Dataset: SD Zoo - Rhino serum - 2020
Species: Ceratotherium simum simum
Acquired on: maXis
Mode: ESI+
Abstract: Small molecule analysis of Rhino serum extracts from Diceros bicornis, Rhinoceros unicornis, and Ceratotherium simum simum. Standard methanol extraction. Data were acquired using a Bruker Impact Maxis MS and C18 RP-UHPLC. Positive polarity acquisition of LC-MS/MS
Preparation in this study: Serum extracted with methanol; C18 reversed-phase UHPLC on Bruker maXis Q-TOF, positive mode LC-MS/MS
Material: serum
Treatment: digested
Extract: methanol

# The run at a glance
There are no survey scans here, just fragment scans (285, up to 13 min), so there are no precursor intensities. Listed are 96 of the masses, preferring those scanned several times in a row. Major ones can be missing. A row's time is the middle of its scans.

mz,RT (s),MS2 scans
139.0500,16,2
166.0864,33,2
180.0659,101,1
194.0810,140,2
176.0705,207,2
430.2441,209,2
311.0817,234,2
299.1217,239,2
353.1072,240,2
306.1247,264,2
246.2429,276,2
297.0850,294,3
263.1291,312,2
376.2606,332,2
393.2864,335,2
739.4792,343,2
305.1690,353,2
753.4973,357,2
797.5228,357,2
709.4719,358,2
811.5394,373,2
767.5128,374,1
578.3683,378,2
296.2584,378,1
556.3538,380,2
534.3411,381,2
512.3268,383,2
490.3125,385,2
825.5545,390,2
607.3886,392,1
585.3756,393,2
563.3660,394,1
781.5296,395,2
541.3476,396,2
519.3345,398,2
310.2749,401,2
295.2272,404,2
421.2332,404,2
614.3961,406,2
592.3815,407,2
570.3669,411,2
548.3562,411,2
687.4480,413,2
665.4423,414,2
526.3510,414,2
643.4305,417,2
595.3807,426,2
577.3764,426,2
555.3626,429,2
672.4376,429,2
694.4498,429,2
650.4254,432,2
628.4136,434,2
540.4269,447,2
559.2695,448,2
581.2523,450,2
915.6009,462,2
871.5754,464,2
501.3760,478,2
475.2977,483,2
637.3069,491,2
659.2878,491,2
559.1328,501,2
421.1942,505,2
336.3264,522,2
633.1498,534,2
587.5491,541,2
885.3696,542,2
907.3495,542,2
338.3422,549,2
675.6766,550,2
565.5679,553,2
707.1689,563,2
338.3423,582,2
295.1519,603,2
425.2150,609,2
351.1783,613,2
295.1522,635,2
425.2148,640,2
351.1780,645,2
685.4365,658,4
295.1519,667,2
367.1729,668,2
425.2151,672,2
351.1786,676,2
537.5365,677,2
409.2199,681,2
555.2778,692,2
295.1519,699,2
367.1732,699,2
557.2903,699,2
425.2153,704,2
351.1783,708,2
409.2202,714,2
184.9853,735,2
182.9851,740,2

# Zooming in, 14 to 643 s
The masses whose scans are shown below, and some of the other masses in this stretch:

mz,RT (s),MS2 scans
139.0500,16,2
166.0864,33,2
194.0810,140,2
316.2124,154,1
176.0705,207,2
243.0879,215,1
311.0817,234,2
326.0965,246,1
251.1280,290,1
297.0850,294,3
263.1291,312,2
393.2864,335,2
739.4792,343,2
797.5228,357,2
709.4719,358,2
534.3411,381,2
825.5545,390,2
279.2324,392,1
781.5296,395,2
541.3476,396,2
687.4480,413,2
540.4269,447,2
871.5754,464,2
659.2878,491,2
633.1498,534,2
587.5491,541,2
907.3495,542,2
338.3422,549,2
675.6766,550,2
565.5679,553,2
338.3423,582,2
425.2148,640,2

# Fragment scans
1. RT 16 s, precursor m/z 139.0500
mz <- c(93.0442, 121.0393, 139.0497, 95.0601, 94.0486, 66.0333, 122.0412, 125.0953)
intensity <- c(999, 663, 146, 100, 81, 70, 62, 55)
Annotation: [M+H]+, C6H6N2O2, C(=O)(O)C=Cc1c[nH]cn1, Urocanic acid [level 2].
Peak assignments:
  139.0497: precursor
  121.0393: C6H5N2O+ (loss of H2O)
  95.0601: C5H7N2+ (loss of CO2)
  93.0442: C5H5N2+ (loss of CH2O2)
  66.0333: C4H4N+ (loss of C2H3NO2)

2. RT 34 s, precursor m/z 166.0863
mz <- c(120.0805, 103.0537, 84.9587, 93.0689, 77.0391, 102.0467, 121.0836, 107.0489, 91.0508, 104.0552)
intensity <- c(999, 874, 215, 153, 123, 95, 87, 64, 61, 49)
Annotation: C9H11NO2, seen as [M+H]+. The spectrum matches Phenylalanine, NC(Cc1ccccc1)C(=O)O (MSI level 2). Stereochemistry is not determined. Class: Carboxylic acids and derivatives.
Peak assignments:
  120.0805: C8H10N+ phenylalanine immonium
  107.0489: C7H7O+ (loss of C2H5NO)
  103.0537: C8H7+ (loss of CH5NO2)
  93.0689: C7H9+ (loss of C2H3NO2)

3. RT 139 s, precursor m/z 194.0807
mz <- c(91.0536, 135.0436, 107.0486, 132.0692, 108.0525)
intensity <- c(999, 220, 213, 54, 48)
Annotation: Composition C10H12NO3+; not identified further. Estimated probability 1.00.
Peak assignments:
  135.0436: C8H7O2+ (loss of C2H5NO)
  107.0486: C7H7O+ (loss of C3H5NO2)
  91.0536: C7H7+

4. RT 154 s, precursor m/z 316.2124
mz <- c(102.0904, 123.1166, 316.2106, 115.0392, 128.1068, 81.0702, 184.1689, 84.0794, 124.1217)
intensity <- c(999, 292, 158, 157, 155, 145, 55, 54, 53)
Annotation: C16H30NO5+; most likely C16H29NO5 as [M+H]+. No structure assigned. Estimated probability 0.91. Likely class: Fatty Acyls.
Possible structures for C16H29NO5 [M+H]+ (probability):
  COC(=O)CCC(=O)OCCN1C(C)(C)CC(O)CC1(C)C: 11%
  CC1(C)CC(OC(=O)CCCC(=O)O)CC(C)(C)N1CCO (in silico): 3%
  COC(=O)CCC(=O)OC1CC(C)(C)N(CCO)C(C)(C)C1 (in silico): 3%
  something else: 83%
Peak assignments:
  316.2106: precursor
  184.1689: C11H22NO+
  128.1068: C7H14NO+
  123.1166: C9H15+
  115.0392: C5H7O3+
  102.0904: C5H12NO+
  81.0702: C6H9+

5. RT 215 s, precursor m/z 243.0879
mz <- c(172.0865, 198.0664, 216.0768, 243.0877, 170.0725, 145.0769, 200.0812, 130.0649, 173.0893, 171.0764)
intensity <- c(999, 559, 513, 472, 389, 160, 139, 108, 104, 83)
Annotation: C12H10N4O2, seen as [M+H]+. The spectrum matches lumichrome, Cc1cc2nc3[nH]c(=O)[nH]c(=O)c3nc2cc1C (MSI level 2).
Peak assignments:
  243.0877: precursor
  216.0768: C11H10N3O2+ (loss of HCN)
  200.0812: C11H10N3O+ (loss of HNCO)
  198.0664: C11H8N3O+ (loss of CH3NO)
  172.0865: C10H10N3+ (loss of C2HNO2)
  130.0649: C9H8N+

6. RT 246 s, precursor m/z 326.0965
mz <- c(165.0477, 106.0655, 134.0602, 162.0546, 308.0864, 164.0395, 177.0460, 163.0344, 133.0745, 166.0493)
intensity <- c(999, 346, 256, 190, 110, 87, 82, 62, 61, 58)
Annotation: C17H16N3O2S+; most likely C17H15N3O2S as [M+H]+. No structure assigned. Estimated probability 0.96.
Peak assignments:
  165.0477: C8H9N2S+
  162.0546: C9H8NO2+
  134.0602: C8H8NO+
  106.0655: C7H8N+

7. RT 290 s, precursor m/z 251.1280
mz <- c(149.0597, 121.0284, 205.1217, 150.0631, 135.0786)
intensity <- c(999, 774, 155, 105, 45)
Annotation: C14H19O4+; most likely C14H18O4 as [M+H]+. No structure assigned. Estimated probability 0.98. Likely class: Organooxygen compounds.
Peak assignments:
  205.1217: C13H17O2+ (loss of CH2O2)
  149.0597: C9H9O2+
  121.0284: C7H5O2+

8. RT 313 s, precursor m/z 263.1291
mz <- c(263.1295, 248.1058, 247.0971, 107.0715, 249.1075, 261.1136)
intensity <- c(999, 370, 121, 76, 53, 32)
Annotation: Best formula C16H14N4 as [M+H]+; not identified further.
Peak assignments:
  263.1295: precursor
  248.1058: C15H12N4+•
  247.0971: C15H11N4+ (loss of CH4)

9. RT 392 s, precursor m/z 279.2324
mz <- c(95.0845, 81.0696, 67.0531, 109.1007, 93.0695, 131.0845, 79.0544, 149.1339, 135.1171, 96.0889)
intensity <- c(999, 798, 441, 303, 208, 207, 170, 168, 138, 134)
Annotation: Composition C18H31O2+; not identified further. Estimated probability 1.00. Likely class: Fatty Acyls.
Peak assignments:
  135.1171: C10H15+
  131.0845: C10H11+
  109.1007: C8H13+
  95.0845: C7H11+
  93.0695: C7H9+
  81.0696: C6H9+
  79.0544: C6H7+
  67.0531: C5H7+

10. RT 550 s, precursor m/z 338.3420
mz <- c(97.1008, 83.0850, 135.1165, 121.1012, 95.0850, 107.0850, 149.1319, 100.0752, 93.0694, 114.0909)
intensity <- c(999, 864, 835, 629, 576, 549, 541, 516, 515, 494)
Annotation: Composition C22H44NO+; not identified further. Estimated probability 1.00.
Peak assignments:
  149.1319: C11H17+
  135.1165: C10H15+
  121.1012: C9H13+
  114.0909: C6H12NO+
  107.0850: C8H11+
  100.0752: C5H10NO+
  97.1008: C7H13+
  95.0850: C7H11+
  93.0694: C7H9+
  83.0850: C6H11+

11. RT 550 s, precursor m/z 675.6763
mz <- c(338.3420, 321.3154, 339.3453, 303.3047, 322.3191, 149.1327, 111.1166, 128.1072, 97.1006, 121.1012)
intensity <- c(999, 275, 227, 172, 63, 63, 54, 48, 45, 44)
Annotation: Composition C44H87N2O2+; not identified further. Estimated probability 0.99. Likely class: Fatty Acyls.
Peak assignments:
  338.3420: C22H44NO+
  321.3154: C22H41O+
  303.3047: C22H39+
  149.1327: C11H17+
  128.1072: C7H14NO+
  121.1012: C9H13+
  111.1166: C8H15+
  97.1006: C7H13+

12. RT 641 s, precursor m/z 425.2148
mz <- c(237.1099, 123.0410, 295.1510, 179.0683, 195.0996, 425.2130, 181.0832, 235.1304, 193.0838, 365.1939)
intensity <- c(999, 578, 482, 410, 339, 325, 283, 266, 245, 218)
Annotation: C20H34NaO8+; most likely C20H34O8 as [M+Na]+. No structure assigned. Estimated probability 0.90.
Peak assignments:
  425.2130: precursor
  295.1510: C14H24NaO5+
  237.1099: C11H18NaO4+
  235.1304: C12H20NaO3+
  193.0838: C9H14NaO3+
  181.0832: C8H14NaO3+
  179.0683: C8H12NaO3+
  123.0410: C5H8NaO2+

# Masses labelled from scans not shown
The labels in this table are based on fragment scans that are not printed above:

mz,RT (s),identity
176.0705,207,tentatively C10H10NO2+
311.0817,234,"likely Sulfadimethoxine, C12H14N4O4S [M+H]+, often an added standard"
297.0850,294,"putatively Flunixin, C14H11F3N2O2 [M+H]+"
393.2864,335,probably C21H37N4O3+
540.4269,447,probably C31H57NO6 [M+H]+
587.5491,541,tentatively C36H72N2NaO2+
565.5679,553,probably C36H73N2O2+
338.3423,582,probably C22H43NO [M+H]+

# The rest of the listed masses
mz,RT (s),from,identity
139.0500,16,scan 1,"putatively Urocanic acid, C6H6N2O2 [M+H]+"
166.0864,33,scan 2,"putatively Phenylalanine, C9H11NO2 [M+H]+"
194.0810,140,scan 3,C10H12NO3+
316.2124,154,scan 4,probably C16H29NO5 [M+H]+
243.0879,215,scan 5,"putatively lumichrome, C12H10N4O2 [M+H]+"
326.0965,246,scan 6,probably C17H15N3O2S [M+H]+
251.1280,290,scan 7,probably C14H18O4 [M+H]+
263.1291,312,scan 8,probably C16H14N4 [M+H]+
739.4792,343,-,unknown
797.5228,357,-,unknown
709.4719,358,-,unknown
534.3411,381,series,"likely an ethoxylated polymer, in a series 44.026 Da apart in neutral mass"
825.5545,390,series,"likely an ethoxylated polymer, in a series 44.026 Da apart in neutral mass"
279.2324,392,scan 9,C18H31O2+
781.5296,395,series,"likely an ethoxylated polymer, in a series 44.026 Da apart in neutral mass"
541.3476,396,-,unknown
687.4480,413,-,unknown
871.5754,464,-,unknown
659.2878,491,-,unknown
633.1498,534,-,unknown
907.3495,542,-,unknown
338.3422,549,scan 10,C22H44NO+
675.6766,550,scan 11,C44H87N2O2+
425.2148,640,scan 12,probably C20H34O8 [M+Na]+